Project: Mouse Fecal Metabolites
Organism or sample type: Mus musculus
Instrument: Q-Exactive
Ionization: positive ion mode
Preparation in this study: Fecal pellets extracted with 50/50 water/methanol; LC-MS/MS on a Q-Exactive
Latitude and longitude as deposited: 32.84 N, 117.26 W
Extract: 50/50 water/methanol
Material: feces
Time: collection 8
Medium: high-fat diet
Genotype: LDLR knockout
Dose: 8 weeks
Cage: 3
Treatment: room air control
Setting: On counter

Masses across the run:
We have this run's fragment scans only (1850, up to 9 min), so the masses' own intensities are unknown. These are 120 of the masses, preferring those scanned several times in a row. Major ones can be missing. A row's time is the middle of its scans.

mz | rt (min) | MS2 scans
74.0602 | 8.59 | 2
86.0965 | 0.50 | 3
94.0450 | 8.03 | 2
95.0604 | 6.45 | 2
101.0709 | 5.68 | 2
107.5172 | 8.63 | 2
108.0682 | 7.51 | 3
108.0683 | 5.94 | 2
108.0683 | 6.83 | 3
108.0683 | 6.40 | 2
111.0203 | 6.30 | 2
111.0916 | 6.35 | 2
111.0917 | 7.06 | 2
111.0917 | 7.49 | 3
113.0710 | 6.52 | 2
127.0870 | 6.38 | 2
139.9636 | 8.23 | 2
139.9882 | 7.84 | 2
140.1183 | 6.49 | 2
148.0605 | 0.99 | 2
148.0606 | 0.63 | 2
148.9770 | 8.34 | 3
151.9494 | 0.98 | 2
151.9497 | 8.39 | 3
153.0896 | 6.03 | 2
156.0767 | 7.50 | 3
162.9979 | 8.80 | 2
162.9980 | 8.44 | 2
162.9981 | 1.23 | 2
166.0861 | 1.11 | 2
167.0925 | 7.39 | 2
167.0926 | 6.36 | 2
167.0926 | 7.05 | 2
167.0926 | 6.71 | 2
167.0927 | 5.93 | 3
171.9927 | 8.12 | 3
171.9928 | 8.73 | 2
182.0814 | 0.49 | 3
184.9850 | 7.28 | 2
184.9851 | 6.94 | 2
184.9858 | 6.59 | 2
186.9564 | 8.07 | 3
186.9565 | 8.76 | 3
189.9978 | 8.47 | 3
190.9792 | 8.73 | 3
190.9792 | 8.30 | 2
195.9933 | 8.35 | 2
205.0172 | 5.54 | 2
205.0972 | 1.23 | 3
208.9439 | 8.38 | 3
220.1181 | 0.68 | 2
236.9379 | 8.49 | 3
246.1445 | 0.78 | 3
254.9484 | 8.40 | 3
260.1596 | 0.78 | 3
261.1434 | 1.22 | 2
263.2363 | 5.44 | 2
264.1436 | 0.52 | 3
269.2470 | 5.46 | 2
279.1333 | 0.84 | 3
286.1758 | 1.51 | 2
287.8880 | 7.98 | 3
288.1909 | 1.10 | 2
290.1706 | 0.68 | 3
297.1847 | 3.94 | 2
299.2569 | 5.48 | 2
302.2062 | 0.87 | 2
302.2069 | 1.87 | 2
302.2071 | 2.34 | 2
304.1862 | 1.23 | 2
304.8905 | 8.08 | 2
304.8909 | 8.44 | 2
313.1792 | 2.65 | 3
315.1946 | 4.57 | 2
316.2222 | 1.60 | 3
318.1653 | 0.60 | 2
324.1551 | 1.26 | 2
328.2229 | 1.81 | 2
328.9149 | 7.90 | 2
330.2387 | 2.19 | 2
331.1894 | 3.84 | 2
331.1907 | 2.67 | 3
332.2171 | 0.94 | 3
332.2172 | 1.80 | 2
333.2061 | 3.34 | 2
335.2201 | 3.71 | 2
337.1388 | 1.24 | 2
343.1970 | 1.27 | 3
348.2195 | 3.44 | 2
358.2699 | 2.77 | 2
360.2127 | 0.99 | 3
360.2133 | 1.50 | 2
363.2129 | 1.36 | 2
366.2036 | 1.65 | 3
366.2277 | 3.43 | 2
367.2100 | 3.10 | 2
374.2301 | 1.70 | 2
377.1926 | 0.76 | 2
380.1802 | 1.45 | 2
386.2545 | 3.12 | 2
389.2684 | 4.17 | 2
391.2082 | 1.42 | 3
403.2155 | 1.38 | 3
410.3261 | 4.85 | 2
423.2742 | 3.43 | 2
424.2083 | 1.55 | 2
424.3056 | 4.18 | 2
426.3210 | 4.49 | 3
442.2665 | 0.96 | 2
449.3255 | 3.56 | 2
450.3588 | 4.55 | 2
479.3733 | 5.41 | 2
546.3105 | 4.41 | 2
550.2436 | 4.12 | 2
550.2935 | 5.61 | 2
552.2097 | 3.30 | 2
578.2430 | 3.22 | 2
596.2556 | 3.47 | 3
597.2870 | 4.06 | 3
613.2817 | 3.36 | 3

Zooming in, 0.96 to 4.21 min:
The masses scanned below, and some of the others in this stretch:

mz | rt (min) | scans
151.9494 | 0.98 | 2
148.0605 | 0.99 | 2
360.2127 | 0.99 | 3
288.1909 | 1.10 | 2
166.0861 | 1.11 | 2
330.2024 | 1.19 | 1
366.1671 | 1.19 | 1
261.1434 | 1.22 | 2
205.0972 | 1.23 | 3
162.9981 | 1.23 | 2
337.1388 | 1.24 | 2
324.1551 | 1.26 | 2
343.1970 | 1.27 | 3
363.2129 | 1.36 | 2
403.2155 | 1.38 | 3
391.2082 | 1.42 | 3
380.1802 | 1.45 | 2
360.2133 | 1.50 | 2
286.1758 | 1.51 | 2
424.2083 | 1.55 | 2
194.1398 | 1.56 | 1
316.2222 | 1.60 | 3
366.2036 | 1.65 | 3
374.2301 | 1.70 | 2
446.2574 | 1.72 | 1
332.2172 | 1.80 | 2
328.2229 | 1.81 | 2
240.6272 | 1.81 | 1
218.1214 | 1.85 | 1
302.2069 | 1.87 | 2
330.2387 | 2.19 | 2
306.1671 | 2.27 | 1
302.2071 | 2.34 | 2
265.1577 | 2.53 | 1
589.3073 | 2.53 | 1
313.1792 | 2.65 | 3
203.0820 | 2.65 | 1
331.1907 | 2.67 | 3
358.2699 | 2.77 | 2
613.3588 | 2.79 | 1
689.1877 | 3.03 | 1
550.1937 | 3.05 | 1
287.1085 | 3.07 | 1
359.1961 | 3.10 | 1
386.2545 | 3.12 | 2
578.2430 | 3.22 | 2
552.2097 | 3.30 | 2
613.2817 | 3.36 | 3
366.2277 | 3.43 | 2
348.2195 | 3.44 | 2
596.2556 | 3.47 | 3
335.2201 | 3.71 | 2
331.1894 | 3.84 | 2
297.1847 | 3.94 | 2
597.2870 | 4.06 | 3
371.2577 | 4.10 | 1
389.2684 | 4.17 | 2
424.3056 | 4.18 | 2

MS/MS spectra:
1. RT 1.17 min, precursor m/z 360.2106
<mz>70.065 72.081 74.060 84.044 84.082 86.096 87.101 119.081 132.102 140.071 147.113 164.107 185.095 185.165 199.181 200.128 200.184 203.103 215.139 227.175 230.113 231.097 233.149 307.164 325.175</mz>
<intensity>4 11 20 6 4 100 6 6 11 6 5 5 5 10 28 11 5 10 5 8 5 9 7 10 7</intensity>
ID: [M+H]+ of C16H29N3O6; a weak lead is Leu-Asp-Ile, CCC(C)C(NC(=O)C(CC(=O)O)NC(=O)C(N)CC(C)C)C(=O)O or something close to it.
Fragment ions: 70.065 = C4H8N+; 72.081 = C4H10N+; 74.060 = C3H8NO+; 84.044 = C4H6NO+; 84.082 = C5H10N+; 86.096 = C5H12N+; 119.081 = C4H11N2O2+; 132.102 = C6H14NO2+; 140.071 = C7H10NO2+; 147.113 = C6H15N2O2+; 164.107 = C10H14NO+; 185.165 = C10H21N2O+; 199.181 = C11H23N2O+; 200.128 = C10H18NO3+; 203.103 = C8H15N2O4+; 215.139 = C10H19N2O3+; 227.175 = C12H23N2O2+; 230.113 = C9H16N3O4+; 231.097 = C9H15N2O5+; 233.149 = C10H21N2O4+; 307.164 = C16H23N2O4+; 325.175 = C16H25N2O5+

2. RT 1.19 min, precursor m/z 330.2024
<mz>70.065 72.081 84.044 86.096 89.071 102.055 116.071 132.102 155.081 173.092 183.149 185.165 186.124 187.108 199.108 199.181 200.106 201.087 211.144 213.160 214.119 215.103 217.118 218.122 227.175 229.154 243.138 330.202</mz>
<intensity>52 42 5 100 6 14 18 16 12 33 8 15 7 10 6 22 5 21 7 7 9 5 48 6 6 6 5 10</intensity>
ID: Ion C15H28N3O5+, likely [M+H]+ of C15H27N3O5; structure open.
Fragment ions: 70.065 = C4H8N+; 72.081 = C4H10N+; 84.044 = C4H6NO+; 86.096 = C5H12N+; 89.071 = C3H9N2O+; 102.055 = C4H8NO2+; 116.071 = C5H10NO2+; 132.102 = C6H14NO2+; 155.081 = C7H11N2O2+; 173.092 = C7H13N2O3+; 183.149 = C10H19N2O+; 185.165 = C10H21N2O+; 186.124 = C8H16N3O2+; 187.108 = C8H15N2O3+; 199.108 = C9H15N2O3+; 199.181 = C11H23N2O+; 200.106 = C13H14NO+; 201.087 = C8H13N2O4+; 211.144 = C11H19N2O2+; 213.160 = C11H21N2O2+; 214.119 = C9H16N3O3+; 215.103 = C9H15N2O4+; 217.118 = C9H17N2O4+; 227.175 = C12H23N2O2+; 229.154 = C11H21N2O3+; 330.202 = precursor

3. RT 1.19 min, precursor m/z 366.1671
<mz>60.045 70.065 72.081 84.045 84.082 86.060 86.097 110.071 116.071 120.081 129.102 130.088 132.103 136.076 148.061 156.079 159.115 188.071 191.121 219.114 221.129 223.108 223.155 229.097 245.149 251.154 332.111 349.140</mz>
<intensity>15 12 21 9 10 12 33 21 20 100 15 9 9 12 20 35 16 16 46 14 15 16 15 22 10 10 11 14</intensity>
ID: Best ion formula, uncertain: C17H24N3O6+. This scan alone may not settle the call.
Fragment ions: 60.045 = C2H6NO+; 70.065 = C4H8N+; 72.081 = C4H10N+; 84.045 = C4H6NO+; 84.082 = C5H10N+; 86.060 = C4H8NO+; 86.097 = C5H12N+; 110.071 = C5H8N3+; 116.071 = C5H10NO2+; 120.081 = C8H10N+; 129.102 = C6H13N2O+; 136.076 = C8H10NO+; 148.061 = C5H10NO4+; 188.071 = C11H10NO2+; 219.114 = C12H15N2O2+; 221.129 = C12H17N2O2+; 223.108 = C11H15N2O3+; 229.097 = C13H13N2O2+; 245.149 = C11H21N2O4+; 349.140 = C17H21N2O6+

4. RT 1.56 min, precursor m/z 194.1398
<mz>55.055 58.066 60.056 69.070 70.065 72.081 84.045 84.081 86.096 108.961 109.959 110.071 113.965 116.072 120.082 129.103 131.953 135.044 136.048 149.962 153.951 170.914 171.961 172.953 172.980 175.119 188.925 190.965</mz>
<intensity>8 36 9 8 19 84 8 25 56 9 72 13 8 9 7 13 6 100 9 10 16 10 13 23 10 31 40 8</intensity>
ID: Small ions: 86.096 C5H12N+, 72.081 C4H10N+, 58.066 C3H8N+. No confident formula. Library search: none.

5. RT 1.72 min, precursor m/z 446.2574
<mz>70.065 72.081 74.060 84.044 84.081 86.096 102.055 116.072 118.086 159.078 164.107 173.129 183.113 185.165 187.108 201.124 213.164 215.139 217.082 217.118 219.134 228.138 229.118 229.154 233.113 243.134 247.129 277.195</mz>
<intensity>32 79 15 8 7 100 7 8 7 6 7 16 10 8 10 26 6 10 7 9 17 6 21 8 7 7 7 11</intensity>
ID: Ion C19H36N5O7+, likely [M+H]+ of C19H35N5O7; structure open.
Fragment ions: 70.065 = C4H8N+; 72.081 = C4H10N+; 74.060 = C3H8NO+; 84.044 = C4H6NO+; 84.081 = C5H10N+; 86.096 = C5H12N+; 102.055 = C4H8NO2+; 118.086 = C5H12NO2+; 164.107 = C10H14NO+; 173.129 = C8H17N2O2+; 183.113 = C9H15N2O2+; 185.165 = C10H21N2O+; 187.108 = C8H15N2O3+; 201.124 = C9H17N2O3+; 213.164 = C16H21+; 215.139 = C10H19N2O3+; 217.082 = C8H13N2O5+; 217.118 = C9H17N2O4+; 219.134 = C9H19N2O4+; 228.138 = C15H18NO+; 229.118 = C10H17N2O4+; 229.154 = C11H21N2O3+; 233.113 = C9H17N2O5+; 243.134 = C11H19N2O4+; 247.129 = C10H19N2O5+

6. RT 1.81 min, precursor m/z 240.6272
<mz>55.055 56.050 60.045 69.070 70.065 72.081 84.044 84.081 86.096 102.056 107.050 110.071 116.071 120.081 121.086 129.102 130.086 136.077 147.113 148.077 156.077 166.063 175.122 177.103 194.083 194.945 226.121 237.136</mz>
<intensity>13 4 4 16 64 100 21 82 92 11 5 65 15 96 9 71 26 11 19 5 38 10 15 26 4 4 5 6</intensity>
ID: No confident formula. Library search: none.

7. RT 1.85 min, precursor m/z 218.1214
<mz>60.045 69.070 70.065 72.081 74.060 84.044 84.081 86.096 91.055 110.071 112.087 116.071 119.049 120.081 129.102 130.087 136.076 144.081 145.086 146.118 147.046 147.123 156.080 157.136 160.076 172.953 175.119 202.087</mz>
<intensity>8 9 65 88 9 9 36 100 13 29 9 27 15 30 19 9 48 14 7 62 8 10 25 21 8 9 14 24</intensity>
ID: Small ions: 130.087 C6H12NO2+, 116.071 C5H10NO2+, 86.096 C5H12N+, 84.081 C5H10N+, 84.044 C4H6NO+, 74.060 C3H8NO+, 72.081 C4H10N+, 70.065 C4H8N+, 69.070 C5H9+, 60.045 C2H6NO+. Tentative formulas, best first: C10H20NO2S+ 0.48. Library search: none.

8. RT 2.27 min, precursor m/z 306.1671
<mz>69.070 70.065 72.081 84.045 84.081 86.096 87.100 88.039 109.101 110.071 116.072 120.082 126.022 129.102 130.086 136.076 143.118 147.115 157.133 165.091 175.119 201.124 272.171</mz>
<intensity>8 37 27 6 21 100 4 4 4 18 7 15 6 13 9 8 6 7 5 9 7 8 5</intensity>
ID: Best ion formula, uncertain: C12H24N3O6+. This spectrum alone may not be enough to confirm it.
Fragment ions: 69.070 = C5H9+; 70.065 = C4H8N+; 72.081 = C4H10N+; 84.045 = C4H6NO+; 84.081 = C5H10N+; 86.096 = C5H12N+; 88.039 = C3H6NO2+; 109.101 = C8H13+; 110.071 = C5H8N3+; 129.102 = C6H13N2O+; 130.086 = C6H12NO2+; 136.076 = C8H10NO+; 143.118 = C7H15N2O+; 157.133 = C8H17N2O+; 165.091 = C10H13O2+; 201.124 = C9H17N2O3+
Ranked candidates for C12H23N3O6 [M+H]+: Ser-Ser-Ile, CCC(C)C(NC(=O)C(CO)NC(=O)C(N)CO)C(=O)O: 7%; Ser-Ser-Leu, CC(C)CC(NC(=O)C(CO)NC(=O)C(N)CO)C(=O)O: 4%; not listed: 89%

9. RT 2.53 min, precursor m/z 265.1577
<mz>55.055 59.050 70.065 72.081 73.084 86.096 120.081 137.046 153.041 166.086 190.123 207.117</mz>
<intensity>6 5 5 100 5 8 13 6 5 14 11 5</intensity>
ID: C11H25N2O3S+ fits the precursor's mass; [M+H]+ of C11H24N2O3S. Structure not assigned.
Fragment ions: 55.055 = C4H7+; 59.050 = C3H7O+; 70.065 = C4H8N+; 72.081 = C4H10N+; 86.096 = C5H12N+; 120.081 = C8H10N+; 207.117 = C8H19N2O2S+

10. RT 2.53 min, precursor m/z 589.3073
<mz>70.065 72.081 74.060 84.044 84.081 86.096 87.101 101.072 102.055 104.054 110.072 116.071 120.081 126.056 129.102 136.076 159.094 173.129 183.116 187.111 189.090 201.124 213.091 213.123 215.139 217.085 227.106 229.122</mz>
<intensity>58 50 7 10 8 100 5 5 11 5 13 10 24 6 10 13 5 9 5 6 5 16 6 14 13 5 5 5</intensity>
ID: Small ions: 120.081 C8H10N+, 116.071 C5H10NO2+, 102.055 C4H8NO2+, 101.072 C4H9N2O+, 86.096 C5H12N+, 84.081 C5H10N+, 84.044 C4H6NO+, 74.060 C3H8NO+, 72.081 C4H10N+, 70.065 C4H8N+. No confident formula. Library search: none.

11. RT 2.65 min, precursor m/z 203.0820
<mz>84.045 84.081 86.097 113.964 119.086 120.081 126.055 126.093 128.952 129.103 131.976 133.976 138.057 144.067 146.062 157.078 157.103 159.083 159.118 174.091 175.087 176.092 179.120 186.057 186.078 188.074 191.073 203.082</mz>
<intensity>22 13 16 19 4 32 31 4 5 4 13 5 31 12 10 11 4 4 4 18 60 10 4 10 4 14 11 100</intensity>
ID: Best ion formula, uncertain: C11H11N2O2+. This spectrum alone may not be enough to confirm it.

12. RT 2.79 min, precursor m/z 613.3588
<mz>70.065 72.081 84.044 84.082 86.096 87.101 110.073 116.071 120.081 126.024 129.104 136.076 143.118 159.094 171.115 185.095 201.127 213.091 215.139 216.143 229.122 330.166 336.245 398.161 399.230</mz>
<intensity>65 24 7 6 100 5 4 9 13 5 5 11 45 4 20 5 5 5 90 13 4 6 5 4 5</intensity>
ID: Ion C28H49N6O9+, likely [M+H]+ of C28H48N6O9; structure open. Class: Carboxylic acids and derivatives.
Fragment ions: 70.065 = C4H8N+; 72.081 = C4H10N+; 84.044 = C4H6NO+; 84.082 = C5H10N+; 86.096 = C5H12N+; 116.071 = C5H10NO2+; 120.081 = C8H10N+; 136.076 = C8H10NO+; 143.118 = C7H15N2O+; 201.127 = C14H17O+; 213.091 = C14H13O2+; 215.139 = C10H19N2O3+; 229.122 = C15H17O2+; 330.166 = C14H24N3O6+

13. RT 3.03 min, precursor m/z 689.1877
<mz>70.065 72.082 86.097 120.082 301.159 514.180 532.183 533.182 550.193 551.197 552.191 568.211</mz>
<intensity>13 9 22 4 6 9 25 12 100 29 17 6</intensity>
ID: Small ions: 86.097 C5H12N+, 72.082 C4H10N+, 70.065 C4H8N+. No confident formula. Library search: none.

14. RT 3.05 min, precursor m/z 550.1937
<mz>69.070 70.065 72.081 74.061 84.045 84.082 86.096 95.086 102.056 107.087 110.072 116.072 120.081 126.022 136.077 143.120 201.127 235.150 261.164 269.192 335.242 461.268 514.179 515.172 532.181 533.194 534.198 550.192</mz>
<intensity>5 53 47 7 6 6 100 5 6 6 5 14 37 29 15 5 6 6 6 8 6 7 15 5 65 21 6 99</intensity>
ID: The ion is best explained as C24H28F3N7O3P+.
Fragment ions: 69.070 = C5H9+; 70.065 = C4H8N+; 72.081 = C4H10N+; 84.082 = C5H10N+; 86.096 = C5H12N+; 95.086 = C7H11+; 120.081 = C8H10N+; 550.192 = precursor

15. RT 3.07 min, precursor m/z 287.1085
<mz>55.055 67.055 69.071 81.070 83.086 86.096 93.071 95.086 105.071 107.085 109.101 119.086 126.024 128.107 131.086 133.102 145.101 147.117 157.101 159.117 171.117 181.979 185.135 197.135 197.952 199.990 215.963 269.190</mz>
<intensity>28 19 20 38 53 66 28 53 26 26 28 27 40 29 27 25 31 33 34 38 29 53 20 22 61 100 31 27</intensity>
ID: Small ions: 159.117 C12H15+, 157.101 C12H13+, 147.117 C11H15+, 145.101 C11H13+, 133.102 C10H13+, 131.086 C10H11+, 119.086 C9H11+, 109.101 C8H13+, 107.085 C8H11+, 95.086 C7H11+, 93.071 C7H9+, 86.096 C5H12N+, 83.086 C6H11+, 81.070 C6H9+, 69.071 C5H9+, 67.055 C5H7+, 55.055 C4H7+. No confident formula. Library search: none.

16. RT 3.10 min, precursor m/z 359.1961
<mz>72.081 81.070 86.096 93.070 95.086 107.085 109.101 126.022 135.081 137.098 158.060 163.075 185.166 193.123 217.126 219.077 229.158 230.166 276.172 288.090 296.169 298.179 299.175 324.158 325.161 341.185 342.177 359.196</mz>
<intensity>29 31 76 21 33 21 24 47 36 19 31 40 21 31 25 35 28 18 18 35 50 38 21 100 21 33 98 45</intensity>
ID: Composition C20H27N2O4+; not identified further.
Fragment ions: 72.081 = C4H10N+; 81.070 = C6H9+; 86.096 = C5H12N+; 93.070 = C7H9+; 95.086 = C7H11+; 107.085 = C8H11+; 109.101 = C8H13+; 135.081 = C9H11O+; 158.060 = C10H8NO+; 163.075 = C10H11O2+; 185.166 = C10H21N2O+; 193.123 = C12H17O2+; 219.077 = C11H11N2O3+; 229.158 = C16H21O+; 230.166 = C16H22O+•; 276.172 = C17H24O3+•; 298.179 = C19H24NO2+; 299.175 = C18H23N2O2+; 324.158 = C20H22NO3+; 341.185 = C20H25N2O3+; 359.196 = precursor

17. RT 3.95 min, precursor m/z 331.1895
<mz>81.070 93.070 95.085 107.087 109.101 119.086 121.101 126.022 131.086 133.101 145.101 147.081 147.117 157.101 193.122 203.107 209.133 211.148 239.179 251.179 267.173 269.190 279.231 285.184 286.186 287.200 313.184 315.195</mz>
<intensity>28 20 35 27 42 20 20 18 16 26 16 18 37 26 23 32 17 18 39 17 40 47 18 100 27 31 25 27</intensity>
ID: Composition C20H27O4+; not identified further.
Fragment ions: 81.070 = C6H9+; 93.070 = C7H9+; 95.085 = C7H11+; 109.101 = C8H13+; 119.086 = C9H11+; 121.101 = C9H13+; 131.086 = C10H11+; 133.101 = C10H13+; 145.101 = C11H13+; 147.081 = C10H11O+; 147.117 = C11H15+; 157.101 = C12H13+; 193.122 = C12H17O2+; 203.107 = C13H15O2+; 209.133 = C16H17+; 211.148 = C16H19+; 239.179 = C18H23+; 251.179 = C19H23+; 267.173 = C19H23O+; 269.190 = C19H25O+; 285.184 = C19H25O2+; 287.200 = C19H27O2+

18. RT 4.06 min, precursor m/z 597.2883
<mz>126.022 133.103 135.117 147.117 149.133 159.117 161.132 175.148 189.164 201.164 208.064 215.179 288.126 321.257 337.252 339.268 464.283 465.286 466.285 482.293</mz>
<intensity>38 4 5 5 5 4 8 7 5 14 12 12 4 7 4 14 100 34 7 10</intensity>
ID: Taurochenodeoxycholic acid 3-sulfate, CC(CCC(=O)NCCS(=O)(=O)O)C1CCC2C3C(O)CC4CC(OS(=O)(=O)O)CCC4(C)C3CCC12C or a close isomer (C26H45NO9S2, [M+NH4]+).
Fragment ions: 126.022 = C2H8NO3S+; 135.117 = C10H15+; 147.117 = C11H15+; 149.133 = C11H17+; 159.117 = C12H15+; 161.132 = C12H17+; 175.148 = C13H19+; 189.164 = C14H21+; 201.164 = C15H21+; 208.064 = C7H14NO4S+; 215.179 = C16H23+; 288.126 = C13H22NO4S+; 339.268 = C24H35O+; 464.283 = C22H42NO9+; 466.285 = C22H44NO7S+
Ranked candidates for C26H45NO9S2 [M+NH4]+: Taurochenodeoxycholic acid 3-sulfate, CC(CCC(=O)NCCS(=O)(=O)O)C1CCC2C3C(O)CC4CC(OS(=O)(=O)O)CCC4(C)C3CCC12C: 38%; Taurochenodeoxycholic acid 7-sulfate, CC(CCC(=O)NCCS(=O)(=O)O)C1CCC2C3C(OS(=O)(=O)O)CC4CC(O)CCC4(C)C3CCC12C: 12%; taurodeoxycholic acid 3-sulfate, CC(CCC(=O)NCCS(=O)(=O)O)C1CCC2C3CCC4CC(OS(=O)(=O)O)CCC4(C)C3CC(O)C12C: 9%; not listed: 41%

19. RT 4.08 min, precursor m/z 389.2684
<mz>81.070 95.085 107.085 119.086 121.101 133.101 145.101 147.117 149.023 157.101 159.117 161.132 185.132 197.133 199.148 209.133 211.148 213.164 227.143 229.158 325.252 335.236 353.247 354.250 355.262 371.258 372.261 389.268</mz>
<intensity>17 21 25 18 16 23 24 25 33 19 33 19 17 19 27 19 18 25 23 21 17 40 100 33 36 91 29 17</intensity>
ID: Composition C24H37O4+; not identified further. May be an in-source fragment.
Fragment ions: 81.070 = C6H9+; 95.085 = C7H11+; 107.085 = C8H11+; 119.086 = C9H11+; 121.101 = C9H13+; 133.101 = C10H13+; 145.101 = C11H13+; 147.117 = C11H15+; 149.023 = C8H5O3+; 157.101 = C12H13+; 159.117 = C12H15+; 161.132 = C12H17+; 185.132 = C14H17+; 197.133 = C15H17+; 199.148 = C15H19+; 209.133 = C16H17+; 211.148 = C16H19+; 213.164 = C16H21+; 227.143 = C16H19O+; 229.158 = C16H21O+; 325.252 = C23H33O+; 335.236 = C24H31O+; 353.247 = C24H33O2+; 371.258 = C24H35O3+; 389.268 = precursor

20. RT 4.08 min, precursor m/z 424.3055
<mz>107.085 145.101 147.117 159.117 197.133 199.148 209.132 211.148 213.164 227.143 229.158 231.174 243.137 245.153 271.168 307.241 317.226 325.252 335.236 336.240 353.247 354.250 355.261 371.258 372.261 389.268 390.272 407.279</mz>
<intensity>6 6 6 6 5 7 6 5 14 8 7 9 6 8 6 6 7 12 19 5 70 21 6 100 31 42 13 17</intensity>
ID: [M+NH4]+ of C24H38O5; probably 3-alpha-7-beta-12-keto, CC(CCC(=O)O)C1CCC2C3C(O)CC4CC(O)CCC4(C)C3CC(=O)C12C or a near isomer.
Fragment ions: 107.085 = C8H11+; 145.101 = C11H13+; 147.117 = C11H15+; 159.117 = C12H15+; 197.133 = C15H17+; 199.148 = C15H19+; 209.132 = C16H17+; 211.148 = C16H19+; 213.164 = C16H21+; 227.143 = C16H19O+; 229.158 = C16H21O+; 231.174 = C16H23O+; 307.241 = C23H31+; 325.252 = C23H33O+; 335.236 = C24H31O+; 353.247 = C24H33O2+; 371.258 = C24H35O3+; 389.268 = C24H37O4+; 407.279 = C24H39O5+
Ranked candidates for C24H38O5 [M+NH4]+: 3-alpha-7-beta-12-keto, CC(CCC(=O)O)C1CCC2C3C(O)CC4CC(O)CCC4(C)C3CC(=O)C12C: 46%; CC(CCC(=O)O)C1CCC2C3C(=O)C(O)C4CC(O)CCC4(C)C3CCC12C: 5%; 3alpha,12beta-Dihydroxy-11-oxo-5beta-cholan-24-oic Acid, CC(CCC(=O)O)C1CCC2C3CCC4CC(O)CCC4(C)C3C(=O)C(O)C12C: 4%; CC(CCC(=O)O)C1CCC2C3OC(=O)CC4CC(O)CCC4(C)C3CCC12C: 3%; CC(CCC(=O)O)C1CC(=O)C2C3CCC4CC(O)CCC4(C)C3CC(O)C12C: 3%; not listed: 39%

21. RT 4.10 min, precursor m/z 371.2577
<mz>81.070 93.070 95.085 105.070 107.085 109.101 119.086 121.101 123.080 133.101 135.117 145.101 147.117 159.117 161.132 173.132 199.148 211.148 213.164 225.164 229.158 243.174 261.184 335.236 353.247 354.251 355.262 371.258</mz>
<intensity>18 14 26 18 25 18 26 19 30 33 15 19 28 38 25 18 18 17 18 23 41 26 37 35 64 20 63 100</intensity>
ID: Appears at about the same time as scan 20, and together they fit one molecule, C24H38O5, as [M+NH4]+ there and [M+H-2H2O]+ here. The ion is then C24H35O3+.
Fragment ions: 81.070 = C6H9+; 93.070 = C7H9+; 95.085 = C7H11+; 105.070 = C8H9+; 107.085 = C8H11+; 109.101 = C8H13+; 119.086 = C9H11+; 121.101 = C9H13+; 123.080 = C8H11O+; 133.101 = C10H13+; 135.117 = C10H15+; 145.101 = C11H13+; 147.117 = C11H15+; 159.117 = C12H15+; 161.132 = C12H17+; 173.132 = C13H17+; 199.148 = C15H19+; 211.148 = C16H19+; 213.164 = C16H21+; 225.164 = C17H21+; 229.158 = C16H21O+; 243.174 = C17H23O+; 261.184 = C17H25O2+; 335.236 = C24H31O+; 353.247 = C24H33O2+; 371.258 = precursor

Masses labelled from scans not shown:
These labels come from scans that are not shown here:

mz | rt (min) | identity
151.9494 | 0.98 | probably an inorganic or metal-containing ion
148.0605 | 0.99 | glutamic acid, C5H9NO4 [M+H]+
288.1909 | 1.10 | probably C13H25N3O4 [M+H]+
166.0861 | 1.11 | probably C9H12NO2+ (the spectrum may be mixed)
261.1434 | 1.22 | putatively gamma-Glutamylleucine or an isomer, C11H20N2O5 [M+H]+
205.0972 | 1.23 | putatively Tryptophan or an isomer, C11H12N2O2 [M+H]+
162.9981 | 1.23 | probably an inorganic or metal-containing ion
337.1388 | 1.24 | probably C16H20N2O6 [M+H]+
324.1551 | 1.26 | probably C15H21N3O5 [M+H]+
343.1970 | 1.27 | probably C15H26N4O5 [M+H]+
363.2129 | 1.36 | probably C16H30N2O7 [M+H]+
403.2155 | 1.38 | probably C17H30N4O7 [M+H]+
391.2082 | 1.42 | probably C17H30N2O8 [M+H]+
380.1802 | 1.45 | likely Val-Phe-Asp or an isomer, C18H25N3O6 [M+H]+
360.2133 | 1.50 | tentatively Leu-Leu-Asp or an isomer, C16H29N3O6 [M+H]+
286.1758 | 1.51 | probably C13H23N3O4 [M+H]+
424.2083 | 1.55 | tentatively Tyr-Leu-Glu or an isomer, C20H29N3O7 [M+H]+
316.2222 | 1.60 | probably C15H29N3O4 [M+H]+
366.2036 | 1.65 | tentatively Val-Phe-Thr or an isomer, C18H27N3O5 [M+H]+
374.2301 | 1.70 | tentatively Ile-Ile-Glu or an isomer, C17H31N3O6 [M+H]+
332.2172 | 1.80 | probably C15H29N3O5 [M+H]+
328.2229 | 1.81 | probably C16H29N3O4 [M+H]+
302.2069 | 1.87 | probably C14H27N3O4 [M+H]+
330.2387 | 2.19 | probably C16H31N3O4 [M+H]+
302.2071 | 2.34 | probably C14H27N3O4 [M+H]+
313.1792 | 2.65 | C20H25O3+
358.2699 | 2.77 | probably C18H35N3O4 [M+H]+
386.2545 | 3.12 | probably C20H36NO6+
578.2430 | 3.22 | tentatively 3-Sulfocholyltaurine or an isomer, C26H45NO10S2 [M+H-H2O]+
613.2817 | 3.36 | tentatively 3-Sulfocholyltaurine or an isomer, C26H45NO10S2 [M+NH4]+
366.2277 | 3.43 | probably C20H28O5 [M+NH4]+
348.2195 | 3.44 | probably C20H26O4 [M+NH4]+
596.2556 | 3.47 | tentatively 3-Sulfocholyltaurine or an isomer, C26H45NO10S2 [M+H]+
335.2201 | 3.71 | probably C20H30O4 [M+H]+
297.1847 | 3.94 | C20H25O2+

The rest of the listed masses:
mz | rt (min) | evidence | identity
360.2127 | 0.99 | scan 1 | tentatively Leu-Asp-Ile or an isomer, C16H29N3O6 [M+H]+
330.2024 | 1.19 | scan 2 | probably C15H27N3O5 [M+H]+
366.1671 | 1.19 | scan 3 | tentatively C17H24N3O6+
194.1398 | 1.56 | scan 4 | unassigned
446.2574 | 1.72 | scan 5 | probably C19H35N5O7 [M+H]+
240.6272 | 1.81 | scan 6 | unassigned
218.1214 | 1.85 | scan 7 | unassigned
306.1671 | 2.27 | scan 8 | tentatively C12H24N3O6+
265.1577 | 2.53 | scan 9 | probably C11H24N2O3S [M+H]+
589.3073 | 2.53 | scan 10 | unassigned
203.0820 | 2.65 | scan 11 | tentatively C11H11N2O2+
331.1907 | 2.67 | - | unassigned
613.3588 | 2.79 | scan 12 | probably C28H48N6O9 [M+H]+
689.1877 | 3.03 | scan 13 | unassigned
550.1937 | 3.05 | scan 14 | C24H28F3N7O3P+
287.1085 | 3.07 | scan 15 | unassigned
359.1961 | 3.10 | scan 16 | C20H27N2O4+
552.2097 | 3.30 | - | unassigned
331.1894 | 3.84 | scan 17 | C20H27O4+
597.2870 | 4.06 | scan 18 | Taurochenodeoxycholic acid 3-sulfate or an isomer, C26H45NO9S2 [M+NH4]+
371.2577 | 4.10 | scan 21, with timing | probably [M+H-2H2O]+ of the molecule that gives 424.3056 (likely 3-alpha-7-beta-12-keto or an isomer)
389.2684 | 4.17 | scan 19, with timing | probably [M+H-H2O]+ of the molecule that gives 424.3056 (likely 3-alpha-7-beta-12-keto or an isomer)
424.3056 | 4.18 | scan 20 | likely 3-alpha-7-beta-12-keto or an isomer, C24H38O5 [M+NH4]+

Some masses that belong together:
- At 4.18 min, 3 masses probably come from one molecule, likely 3-alpha-7-beta-12-keto or an isomer (C24H38O5): 424.3056 [M+NH4]+, 389.2684 [M+H-H2O]+ and 371.2577 [M+H-2H2O]+.